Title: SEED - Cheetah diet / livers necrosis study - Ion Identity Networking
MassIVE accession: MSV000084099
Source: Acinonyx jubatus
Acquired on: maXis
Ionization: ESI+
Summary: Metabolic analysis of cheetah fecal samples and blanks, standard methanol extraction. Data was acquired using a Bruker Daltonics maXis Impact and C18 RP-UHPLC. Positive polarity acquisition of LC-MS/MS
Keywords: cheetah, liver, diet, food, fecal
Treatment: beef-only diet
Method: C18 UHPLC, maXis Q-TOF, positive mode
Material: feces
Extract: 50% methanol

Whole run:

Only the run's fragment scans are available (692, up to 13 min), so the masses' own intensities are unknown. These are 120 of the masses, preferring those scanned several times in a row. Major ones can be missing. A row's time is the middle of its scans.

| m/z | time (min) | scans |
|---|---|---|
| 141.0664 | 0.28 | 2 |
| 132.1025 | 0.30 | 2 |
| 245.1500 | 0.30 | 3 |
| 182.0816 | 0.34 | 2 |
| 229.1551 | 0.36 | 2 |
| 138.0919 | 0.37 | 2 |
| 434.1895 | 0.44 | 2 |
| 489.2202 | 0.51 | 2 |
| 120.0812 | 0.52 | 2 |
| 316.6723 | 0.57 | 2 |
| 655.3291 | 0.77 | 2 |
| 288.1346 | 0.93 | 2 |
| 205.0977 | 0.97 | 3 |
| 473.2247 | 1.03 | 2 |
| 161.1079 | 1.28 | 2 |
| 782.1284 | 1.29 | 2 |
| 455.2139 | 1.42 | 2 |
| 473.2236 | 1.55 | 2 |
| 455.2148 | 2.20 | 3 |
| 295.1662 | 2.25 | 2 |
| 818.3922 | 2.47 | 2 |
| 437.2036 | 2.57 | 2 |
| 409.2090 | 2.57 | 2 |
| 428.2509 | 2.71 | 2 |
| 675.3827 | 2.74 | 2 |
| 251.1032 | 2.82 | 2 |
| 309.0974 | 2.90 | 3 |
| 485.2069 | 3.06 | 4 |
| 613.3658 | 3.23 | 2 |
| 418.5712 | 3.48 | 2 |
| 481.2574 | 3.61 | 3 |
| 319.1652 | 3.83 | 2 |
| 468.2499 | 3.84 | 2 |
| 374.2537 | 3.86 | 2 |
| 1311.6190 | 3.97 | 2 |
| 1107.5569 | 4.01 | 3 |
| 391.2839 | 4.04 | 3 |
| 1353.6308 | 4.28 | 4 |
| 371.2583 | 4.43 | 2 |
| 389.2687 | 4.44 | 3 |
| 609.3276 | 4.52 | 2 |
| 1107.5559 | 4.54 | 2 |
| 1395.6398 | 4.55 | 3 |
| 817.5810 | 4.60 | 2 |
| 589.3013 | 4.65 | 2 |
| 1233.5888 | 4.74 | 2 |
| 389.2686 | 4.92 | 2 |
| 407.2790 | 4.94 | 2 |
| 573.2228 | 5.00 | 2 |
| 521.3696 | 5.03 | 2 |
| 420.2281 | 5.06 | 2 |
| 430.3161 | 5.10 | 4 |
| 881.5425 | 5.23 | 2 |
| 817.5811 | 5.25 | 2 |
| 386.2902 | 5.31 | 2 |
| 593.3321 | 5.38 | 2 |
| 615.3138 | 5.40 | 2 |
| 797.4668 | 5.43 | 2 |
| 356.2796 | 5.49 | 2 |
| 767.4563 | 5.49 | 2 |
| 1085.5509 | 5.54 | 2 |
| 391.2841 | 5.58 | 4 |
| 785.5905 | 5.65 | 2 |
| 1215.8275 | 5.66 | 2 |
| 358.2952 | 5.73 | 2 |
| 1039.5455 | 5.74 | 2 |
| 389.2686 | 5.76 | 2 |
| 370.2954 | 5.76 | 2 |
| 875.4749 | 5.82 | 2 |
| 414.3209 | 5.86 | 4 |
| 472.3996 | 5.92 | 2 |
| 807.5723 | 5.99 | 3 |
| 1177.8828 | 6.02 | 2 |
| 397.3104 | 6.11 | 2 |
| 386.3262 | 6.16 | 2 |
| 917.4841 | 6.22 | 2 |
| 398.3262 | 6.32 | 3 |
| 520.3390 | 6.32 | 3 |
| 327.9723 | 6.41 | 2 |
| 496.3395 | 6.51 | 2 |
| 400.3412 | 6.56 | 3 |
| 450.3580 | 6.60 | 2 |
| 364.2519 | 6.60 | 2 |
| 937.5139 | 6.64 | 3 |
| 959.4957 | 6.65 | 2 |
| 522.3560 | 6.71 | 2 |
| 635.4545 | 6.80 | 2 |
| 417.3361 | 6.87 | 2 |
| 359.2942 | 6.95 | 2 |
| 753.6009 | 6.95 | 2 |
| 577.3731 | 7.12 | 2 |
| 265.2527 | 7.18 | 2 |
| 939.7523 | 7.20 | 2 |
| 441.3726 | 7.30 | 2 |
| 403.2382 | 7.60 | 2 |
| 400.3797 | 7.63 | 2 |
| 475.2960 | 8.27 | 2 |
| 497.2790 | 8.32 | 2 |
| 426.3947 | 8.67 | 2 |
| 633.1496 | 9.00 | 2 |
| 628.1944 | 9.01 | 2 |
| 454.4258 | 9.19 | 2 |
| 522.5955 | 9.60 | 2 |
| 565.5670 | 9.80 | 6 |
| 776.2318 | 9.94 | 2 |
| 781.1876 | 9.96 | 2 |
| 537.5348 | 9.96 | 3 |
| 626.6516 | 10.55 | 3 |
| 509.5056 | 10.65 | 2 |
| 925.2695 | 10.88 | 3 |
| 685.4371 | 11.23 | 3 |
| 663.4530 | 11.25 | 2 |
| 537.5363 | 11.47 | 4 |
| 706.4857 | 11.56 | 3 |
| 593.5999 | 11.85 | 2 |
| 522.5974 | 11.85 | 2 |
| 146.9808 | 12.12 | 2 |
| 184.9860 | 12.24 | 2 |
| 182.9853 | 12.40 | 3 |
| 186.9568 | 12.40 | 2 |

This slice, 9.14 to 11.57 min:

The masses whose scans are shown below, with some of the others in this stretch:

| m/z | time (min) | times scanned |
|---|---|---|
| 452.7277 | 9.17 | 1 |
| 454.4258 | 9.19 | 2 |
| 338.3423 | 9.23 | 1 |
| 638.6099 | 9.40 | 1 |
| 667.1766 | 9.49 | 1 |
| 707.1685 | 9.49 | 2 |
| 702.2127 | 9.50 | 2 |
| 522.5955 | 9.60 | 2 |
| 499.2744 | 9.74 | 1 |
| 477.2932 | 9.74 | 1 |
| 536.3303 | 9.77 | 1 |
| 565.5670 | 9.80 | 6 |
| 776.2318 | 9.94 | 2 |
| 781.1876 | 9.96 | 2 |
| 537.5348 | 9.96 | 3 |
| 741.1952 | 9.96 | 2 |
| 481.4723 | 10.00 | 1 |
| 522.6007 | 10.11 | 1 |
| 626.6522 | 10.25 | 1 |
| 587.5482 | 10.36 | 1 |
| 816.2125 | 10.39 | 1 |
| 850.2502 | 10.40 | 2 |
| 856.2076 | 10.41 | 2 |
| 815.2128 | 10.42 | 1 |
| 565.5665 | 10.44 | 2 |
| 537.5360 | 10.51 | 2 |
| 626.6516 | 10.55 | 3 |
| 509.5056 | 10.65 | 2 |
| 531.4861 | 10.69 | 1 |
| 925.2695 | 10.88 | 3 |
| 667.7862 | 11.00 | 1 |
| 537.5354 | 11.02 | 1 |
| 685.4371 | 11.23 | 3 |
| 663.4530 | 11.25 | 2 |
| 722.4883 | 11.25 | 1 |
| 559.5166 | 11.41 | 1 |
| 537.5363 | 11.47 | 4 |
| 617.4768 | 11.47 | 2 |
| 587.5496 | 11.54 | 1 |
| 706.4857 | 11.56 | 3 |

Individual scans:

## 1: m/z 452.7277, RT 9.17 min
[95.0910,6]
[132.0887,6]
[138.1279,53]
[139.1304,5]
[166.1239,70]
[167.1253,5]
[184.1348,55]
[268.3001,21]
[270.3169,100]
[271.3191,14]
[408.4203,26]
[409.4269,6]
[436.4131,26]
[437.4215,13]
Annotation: Fragments with one fitting formula: 166.1239 C10H16NO+, 138.1279 C9H16N+.

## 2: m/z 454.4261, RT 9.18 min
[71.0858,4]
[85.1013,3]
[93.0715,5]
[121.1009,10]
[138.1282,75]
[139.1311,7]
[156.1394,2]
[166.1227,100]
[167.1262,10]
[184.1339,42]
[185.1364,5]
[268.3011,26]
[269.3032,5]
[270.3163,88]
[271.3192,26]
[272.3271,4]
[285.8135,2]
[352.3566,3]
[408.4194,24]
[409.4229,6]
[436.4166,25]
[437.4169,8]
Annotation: Tentatively 10-(octadecylamino)-10-oxodecanoic acid, CCCCCCCCCCCCCCCCCCNC(=O)CCCCCCCCC(=O)O or a related isomer (C28H55NO3, [M+H]+). Confidence 0.69.
Assigned peaks: 436.4166: C28H54NO2+ (loss of H2O) | 408.4194: C27H54NO+ (loss of CH2O2) | 270.3163: C18H40N+ (loss of C10H16O3) | 268.3011: C18H38N+ (loss of C10H18O3) | 184.1339: C10H18NO2+ | 166.1227: C10H16NO+ | 138.1282: C9H16N+ | 121.1009: C9H13+ | 71.0858: C5H11+

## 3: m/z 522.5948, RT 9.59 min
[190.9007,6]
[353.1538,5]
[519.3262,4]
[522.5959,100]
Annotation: Tentative composition C36H76N+. This scan alone may not settle the call.

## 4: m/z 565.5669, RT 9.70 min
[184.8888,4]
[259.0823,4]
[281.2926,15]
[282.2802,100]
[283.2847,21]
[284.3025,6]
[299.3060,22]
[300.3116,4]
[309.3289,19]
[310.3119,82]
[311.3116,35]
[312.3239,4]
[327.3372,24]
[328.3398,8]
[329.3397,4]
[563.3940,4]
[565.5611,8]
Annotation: [M+H]+ of C36H72N2O2; probably N-[2-(hexadecanoylamino)ethyl]octadecanamide, CCCCCCCCCCCCCCCCCC(=O)NCCNC(=O)CCCCCCCCCCCCCCC or a near isomer. Confidence 0.73.
Assigned peaks: 327.3372: C20H43N2O+ | 310.3119: C20H40NO+ | 309.3289: C20H41N2+ | 299.3060: C18H39N2O+ | 282.2802: C18H36NO+

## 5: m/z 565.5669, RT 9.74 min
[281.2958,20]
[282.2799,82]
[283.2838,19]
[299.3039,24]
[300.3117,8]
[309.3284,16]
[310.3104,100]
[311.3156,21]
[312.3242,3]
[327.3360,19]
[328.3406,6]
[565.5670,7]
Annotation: [M+H]+ of C36H72N2O2; probably N-[2-(hexadecanoylamino)ethyl]octadecanamide, CCCCCCCCCCCCCCCCCC(=O)NCCNC(=O)CCCCCCCCCCCCCCC or a near isomer. Confidence 0.73.
Assigned peaks: 565.5670: precursor | 327.3360: C20H43N2O+ | 310.3104: C20H40NO+ | 309.3284: C20H41N2+ | 282.2799: C18H36NO+ | 281.2958: C18H37N2+

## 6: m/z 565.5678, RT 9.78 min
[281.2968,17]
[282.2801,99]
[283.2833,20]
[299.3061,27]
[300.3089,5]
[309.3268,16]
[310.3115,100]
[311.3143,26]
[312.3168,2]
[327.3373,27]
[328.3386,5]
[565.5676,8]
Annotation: [M+H]+ of C36H72N2O2; probably N-[2-(hexadecanoylamino)ethyl]octadecanamide, CCCCCCCCCCCCCCCCCC(=O)NCCNC(=O)CCCCCCCCCCCCCCC or a near isomer. Confidence 0.73.
Assigned peaks: 565.5676: precursor | 327.3373: C20H43N2O+ | 310.3115: C20H40NO+ | 309.3268: C20H41N2+ | 299.3061: C18H39N2O+ | 282.2801: C18H36NO+ | 281.2968: C18H37N2+

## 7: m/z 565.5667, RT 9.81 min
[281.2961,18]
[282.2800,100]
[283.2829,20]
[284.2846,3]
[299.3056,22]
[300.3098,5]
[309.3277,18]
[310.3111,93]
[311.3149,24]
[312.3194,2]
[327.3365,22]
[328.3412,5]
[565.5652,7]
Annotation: [M+H]+ of C36H72N2O2; probably N-[2-(hexadecanoylamino)ethyl]octadecanamide, CCCCCCCCCCCCCCCCCC(=O)NCCNC(=O)CCCCCCCCCCCCCCC or a near isomer. Confidence 0.73. Class: Fatty Acyls.
Assigned peaks: 565.5652: precursor | 327.3365: C20H43N2O+ | 310.3111: C20H40NO+ | 309.3277: C20H41N2+ | 299.3056: C18H39N2O+ | 282.2800: C18H36NO+ | 281.2961: C18H37N2+

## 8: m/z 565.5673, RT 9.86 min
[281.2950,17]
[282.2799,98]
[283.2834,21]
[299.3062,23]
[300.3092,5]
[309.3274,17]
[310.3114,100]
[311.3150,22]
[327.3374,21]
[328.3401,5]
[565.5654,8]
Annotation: [M+H]+ of C36H72N2O2; probably N-[2-(hexadecanoylamino)ethyl]octadecanamide, CCCCCCCCCCCCCCCCCC(=O)NCCNC(=O)CCCCCCCCCCCCCCC or a near isomer. Confidence 0.73. Class: Fatty Acyls.
Assigned peaks: 565.5654: precursor | 327.3374: C20H43N2O+ | 310.3114: C20H40NO+ | 309.3274: C20H41N2+ | 299.3062: C18H39N2O+ | 282.2799: C18H36NO+ | 281.2950: C18H37N2+

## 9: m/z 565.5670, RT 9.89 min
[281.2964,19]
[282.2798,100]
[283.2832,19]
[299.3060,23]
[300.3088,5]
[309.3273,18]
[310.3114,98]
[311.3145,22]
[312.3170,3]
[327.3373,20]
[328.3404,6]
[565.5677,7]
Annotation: [M+H]+ of C36H72N2O2; probably N-[2-(hexadecanoylamino)ethyl]octadecanamide, CCCCCCCCCCCCCCCCCC(=O)NCCNC(=O)CCCCCCCCCCCCCCC or a near isomer. Confidence 0.73.
Assigned peaks: 565.5677: precursor | 327.3373: C20H43N2O+ | 310.3114: C20H40NO+ | 309.3273: C20H41N2+ | 299.3060: C18H39N2O+ | 282.2798: C18H36NO+ | 281.2964: C18H37N2+

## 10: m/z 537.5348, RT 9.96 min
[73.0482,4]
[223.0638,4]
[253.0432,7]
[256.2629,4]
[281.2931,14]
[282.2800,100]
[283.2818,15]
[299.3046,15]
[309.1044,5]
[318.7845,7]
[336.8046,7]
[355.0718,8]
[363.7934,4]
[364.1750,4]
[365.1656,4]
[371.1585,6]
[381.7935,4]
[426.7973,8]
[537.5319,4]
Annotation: Tentatively N-[2-(hexadecanoylamino)ethyl]hexadecanamide, CCCCCCCCCCCCCCCC(=O)NCCNC(=O)CCCCCCCCCCCCCCC or a related isomer (C34H68N2O2, [M+H]+). Confidence 0.69.
Assigned peaks: 537.5319: precursor | 299.3046: C18H39N2O+ | 282.2800: C18H36NO+ | 256.2629: C16H34NO+

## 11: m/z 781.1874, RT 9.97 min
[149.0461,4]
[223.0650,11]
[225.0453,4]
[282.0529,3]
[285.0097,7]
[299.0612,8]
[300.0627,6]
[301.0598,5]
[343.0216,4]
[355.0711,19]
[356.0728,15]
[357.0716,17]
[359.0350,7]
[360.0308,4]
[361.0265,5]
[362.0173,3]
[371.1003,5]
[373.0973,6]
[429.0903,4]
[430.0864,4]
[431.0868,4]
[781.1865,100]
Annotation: Likely siloxane background ion. This scan alone may not settle the call. Confidence 0.93.

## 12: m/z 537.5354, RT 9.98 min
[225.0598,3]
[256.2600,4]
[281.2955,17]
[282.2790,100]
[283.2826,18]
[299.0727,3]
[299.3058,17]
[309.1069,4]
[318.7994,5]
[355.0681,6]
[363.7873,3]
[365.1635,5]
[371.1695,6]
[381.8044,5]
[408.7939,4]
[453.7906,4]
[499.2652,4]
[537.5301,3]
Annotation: Tentatively N-[2-(hexadecanoylamino)ethyl]hexadecanamide, CCCCCCCCCCCCCCCC(=O)NCCNC(=O)CCCCCCCCCCCCCCC or a related isomer (C34H68N2O2, [M+H]+). This scan alone may not settle the call. Confidence 0.68.
Assigned peaks: 299.3058: C18H39N2O+ | 282.2790: C18H36NO+ | 281.2955: C18H37N2+

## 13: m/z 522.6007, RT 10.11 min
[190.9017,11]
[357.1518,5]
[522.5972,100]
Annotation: Tentative composition C36H76N+. This scan alone may not settle the call.

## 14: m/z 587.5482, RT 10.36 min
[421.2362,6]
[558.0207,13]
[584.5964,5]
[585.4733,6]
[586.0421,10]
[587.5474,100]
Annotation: Composition C36H72N2NaO2+; not identified further. Another ion of the same compound would help confirm this.

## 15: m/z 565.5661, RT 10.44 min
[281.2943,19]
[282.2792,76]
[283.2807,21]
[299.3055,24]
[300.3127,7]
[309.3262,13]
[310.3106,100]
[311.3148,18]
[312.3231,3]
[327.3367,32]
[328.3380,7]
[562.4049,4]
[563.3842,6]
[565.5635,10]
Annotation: [M+H]+ of C36H72N2O2; probably N-[2-(hexadecanoylamino)ethyl]octadecanamide, CCCCCCCCCCCCCCCCCC(=O)NCCNC(=O)CCCCCCCCCCCCCCC or a near isomer. Confidence 0.73.
Assigned peaks: 565.5635: precursor | 327.3367: C20H43N2O+ | 310.3106: C20H40NO+ | 309.3262: C20H41N2+ | 299.3055: C18H39N2O+ | 282.2792: C18H36NO+ | 281.2943: C18H37N2+

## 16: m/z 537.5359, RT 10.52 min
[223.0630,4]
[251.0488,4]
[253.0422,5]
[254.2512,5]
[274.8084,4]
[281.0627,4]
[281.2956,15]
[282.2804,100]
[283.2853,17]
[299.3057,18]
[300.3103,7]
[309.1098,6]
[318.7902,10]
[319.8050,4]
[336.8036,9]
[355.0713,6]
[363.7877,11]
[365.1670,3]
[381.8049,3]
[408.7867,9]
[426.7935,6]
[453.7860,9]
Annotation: Tentatively N-[2-(hexadecanoylamino)ethyl]hexadecanamide, CCCCCCCCCCCCCCCC(=O)NCCNC(=O)CCCCCCCCCCCCCCC or a related isomer (C34H68N2O2, [M+H]+). Confidence 0.68. Class: Fatty Acyls. This scan alone may not settle the call.
Assigned peaks: 299.3057: C18H39N2O+ | 282.2804: C18H36NO+ | 281.2956: C18H37N2+

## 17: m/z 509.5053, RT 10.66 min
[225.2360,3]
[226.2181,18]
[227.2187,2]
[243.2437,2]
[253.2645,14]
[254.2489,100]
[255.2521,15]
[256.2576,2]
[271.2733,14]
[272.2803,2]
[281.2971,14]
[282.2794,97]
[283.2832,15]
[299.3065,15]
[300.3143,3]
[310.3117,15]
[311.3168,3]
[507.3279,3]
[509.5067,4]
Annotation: Tentatively N-[2-(tetradecanoylamino)ethyl]hexadecanamide, CCCCCCCCCCCCCCCC(=O)NCCNC(=O)CCCCCCCCCCCCC or a related isomer (C32H64N2O2, [M+H]+). Confidence 0.50.
Assigned peaks: 509.5067: precursor | 310.3117: C20H40NO+ (loss of C12H25NO) | 299.3065: C18H39N2O+ | 282.2794: C18H36NO+ | 281.2971: C18H37N2+ | 271.2733: C16H35N2O+ | 254.2489: C16H32NO+ | 253.2645: C16H33N2+ | 226.2181: C14H28NO+

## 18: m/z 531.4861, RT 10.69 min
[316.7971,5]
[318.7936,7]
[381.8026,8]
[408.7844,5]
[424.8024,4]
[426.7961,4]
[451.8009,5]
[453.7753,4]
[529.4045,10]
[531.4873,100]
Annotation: Elutes with scan 17, and together they fit one molecule, C32H64N2O2, as [M+H]+ there and [M+Na]+ here. So this ion is probably C32H64N2NaO2+.

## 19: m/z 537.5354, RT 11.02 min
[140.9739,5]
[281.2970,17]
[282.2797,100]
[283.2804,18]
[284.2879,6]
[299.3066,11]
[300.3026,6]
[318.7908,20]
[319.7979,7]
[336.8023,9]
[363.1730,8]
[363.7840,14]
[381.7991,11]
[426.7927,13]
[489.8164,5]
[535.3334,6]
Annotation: Tentatively N-[2-(hexadecanoylamino)ethyl]hexadecanamide, CCCCCCCCCCCCCCCC(=O)NCCNC(=O)CCCCCCCCCCCCCCC or a related isomer (C34H68N2O2, [M+H]+). Confidence 0.63.
Assigned peaks: 299.3066: C18H39N2O+ | 282.2797: C18H36NO+ | 281.2970: C18H37N2+

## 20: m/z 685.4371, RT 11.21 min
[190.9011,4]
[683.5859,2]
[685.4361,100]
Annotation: Composition C42H63NaO4P+; not identified further. Another ion of the same compound would help confirm this.

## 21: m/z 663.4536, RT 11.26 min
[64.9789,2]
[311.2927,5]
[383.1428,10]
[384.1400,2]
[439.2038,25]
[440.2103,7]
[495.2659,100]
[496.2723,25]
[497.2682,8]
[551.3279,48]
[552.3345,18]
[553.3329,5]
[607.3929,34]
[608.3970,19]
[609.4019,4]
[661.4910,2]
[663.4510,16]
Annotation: Tris(2,4-di-tert-butylphenyl)phosphate, C42H63O4P, [M+H]+, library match (level 2). SMILES CC(C)(C)c1ccc(OP(=O)(Oc2ccc(C(C)(C)C)cc2C(C)(C)C)Oc2ccc(C(C)(C)C)cc2C(C)(C)C)c(C(C)(C)C)c1.
Assigned peaks: 663.4510: precursor | 608.3970: C38H57O4P+• | 607.3929: C38H56O4P+ (loss of C4H8) | 552.3345: C34H49O4P+• | 551.3279: C34H48O4P+ (loss of C8H16) | 496.2723: C30H41O4P+• | 495.2659: C30H40O4P+ (loss of C12H24) | 439.2038: C26H32O4P+ | 383.1428: C22H24O4P+

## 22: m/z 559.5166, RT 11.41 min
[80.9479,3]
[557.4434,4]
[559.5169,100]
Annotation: Likely inorganic or metal-containing ion. This scan alone may not settle the call. Confidence 0.78.

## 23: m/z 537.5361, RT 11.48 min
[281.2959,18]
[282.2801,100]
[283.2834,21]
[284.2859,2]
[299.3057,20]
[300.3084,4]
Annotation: Tentatively N-[2-(hexadecanoylamino)ethyl]hexadecanamide, CCCCCCCCCCCCCCCC(=O)NCCNC(=O)CCCCCCCCCCCCCCC or a related isomer (C34H68N2O2, [M+H]+). Confidence 0.68.
Assigned peaks: 299.3057: C18H39N2O+ | 282.2801: C18H36NO+ | 281.2959: C18H37N2+

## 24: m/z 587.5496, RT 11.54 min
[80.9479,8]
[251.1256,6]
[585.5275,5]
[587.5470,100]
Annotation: Likely inorganic or metal-containing ion. This scan alone may not settle the call. Confidence 0.78.

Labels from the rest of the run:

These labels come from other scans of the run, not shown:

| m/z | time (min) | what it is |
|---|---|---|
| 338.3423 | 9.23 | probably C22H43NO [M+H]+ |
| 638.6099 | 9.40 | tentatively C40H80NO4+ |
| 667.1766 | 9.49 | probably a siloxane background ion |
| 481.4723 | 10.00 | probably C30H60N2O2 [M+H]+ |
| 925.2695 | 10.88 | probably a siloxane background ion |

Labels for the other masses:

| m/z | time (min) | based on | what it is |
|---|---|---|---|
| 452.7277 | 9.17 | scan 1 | unassigned |
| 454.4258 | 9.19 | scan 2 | tentatively 10-(octadecylamino)-10-oxodecanoic acid or an isomer, C28H55NO3 [M+H]+, usually a lab contaminant |
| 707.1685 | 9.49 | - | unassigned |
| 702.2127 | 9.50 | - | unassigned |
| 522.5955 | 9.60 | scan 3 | tentatively C36H76N+ |
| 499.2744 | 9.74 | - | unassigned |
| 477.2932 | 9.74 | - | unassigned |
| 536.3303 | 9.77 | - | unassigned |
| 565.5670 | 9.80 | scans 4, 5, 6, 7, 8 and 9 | likely N-[2-(hexadecanoylamino)ethyl]octadecanamide or an isomer, C36H72N2O2 [M+H]+, usually a lab contaminant |
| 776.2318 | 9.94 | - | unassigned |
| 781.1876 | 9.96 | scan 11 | probably a siloxane background ion |
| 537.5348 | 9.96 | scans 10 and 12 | tentatively N-[2-(hexadecanoylamino)ethyl]hexadecanamide or an isomer, C34H68N2O2 [M+H]+, usually a lab contaminant |
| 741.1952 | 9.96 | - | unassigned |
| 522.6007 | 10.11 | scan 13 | tentatively C36H76N+ |
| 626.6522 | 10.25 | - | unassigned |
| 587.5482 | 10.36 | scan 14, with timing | probably [M+Na]+ of the molecule that gives 565.5665 (likely N-[2-(hexadecanoylamino)ethyl]octadecanamide or an isomer), usually a lab contaminant |
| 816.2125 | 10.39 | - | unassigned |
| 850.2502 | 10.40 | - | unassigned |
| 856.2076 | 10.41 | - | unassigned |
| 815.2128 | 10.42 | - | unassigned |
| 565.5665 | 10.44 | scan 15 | likely N-[2-(hexadecanoylamino)ethyl]octadecanamide or an isomer, C36H72N2O2 [M+H]+, usually a lab contaminant |
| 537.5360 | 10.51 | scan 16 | tentatively N-[2-(hexadecanoylamino)ethyl]hexadecanamide or an isomer, C34H68N2O2 [M+H]+, usually a lab contaminant |
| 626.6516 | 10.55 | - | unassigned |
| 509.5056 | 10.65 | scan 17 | tentatively N-[2-(tetradecanoylamino)ethyl]hexadecanamide or an isomer, C32H64N2O2 [M+H]+, usually a lab contaminant |
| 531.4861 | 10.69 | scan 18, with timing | probably [M+Na]+ of the molecule that gives 509.5056 (C32H64N2O2), usually a lab contaminant |
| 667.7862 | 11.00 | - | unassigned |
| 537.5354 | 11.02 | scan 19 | tentatively N-[2-(hexadecanoylamino)ethyl]hexadecanamide or an isomer, C34H68N2O2 [M+H]+, usually a lab contaminant |
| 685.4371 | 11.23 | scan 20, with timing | probably [M+Na]+ of the molecule that gives 663.4530 (putatively Tris(2,4-di-tert-butylphenyl)phosphate), usually a lab contaminant |
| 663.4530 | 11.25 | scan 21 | putatively Tris(2,4-di-tert-butylphenyl)phosphate, C42H63O4P [M+H]+, usually a lab contaminant |
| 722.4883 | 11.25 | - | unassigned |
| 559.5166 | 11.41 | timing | probably [M+Na]+ of the molecule that gives 537.5363 (tentatively N-[2-(hexadecanoylamino)ethyl]hexadecanamide or an isomer), usually a lab contaminant |
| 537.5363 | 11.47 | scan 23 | tentatively N-[2-(hexadecanoylamino)ethyl]hexadecanamide or an isomer, C34H68N2O2 [M+H]+, usually a lab contaminant |
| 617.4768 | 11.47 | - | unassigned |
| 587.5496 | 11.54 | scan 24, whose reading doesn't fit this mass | unassigned |
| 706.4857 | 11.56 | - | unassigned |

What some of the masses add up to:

- At 10.44 min, 2 masses probably come from one molecule, likely N-[2-(hexadecanoylamino)ethyl]octadecanamide or an isomer (C36H72N2O2), usually a lab contaminant: 565.5665 [M+H]+ and 587.5482 [M+Na]+.
- At 10.65 min, 2 masses probably come from one molecule, tentatively N-[2-(tetradecanoylamino)ethyl]hexadecanamide or an isomer (C32H64N2O2), usually a lab contaminant: 509.5056 [M+H]+ and 531.4861 [M+Na]+.
- At 11.25 min, 2 masses probably come from one molecule, putatively Tris(2,4-di-tert-butylphenyl)phosphate (C42H63O4P), usually a lab contaminant: 663.4530 [M+H]+ and 685.4371 [M+Na]+.
- At 11.47 min, 2 masses probably come from one molecule, tentatively N-[2-(hexadecanoylamino)ethyl]hexadecanamide or an isomer (C34H68N2O2), usually a lab contaminant: 537.5363 [M+H]+ and 559.5166 [M+Na]+.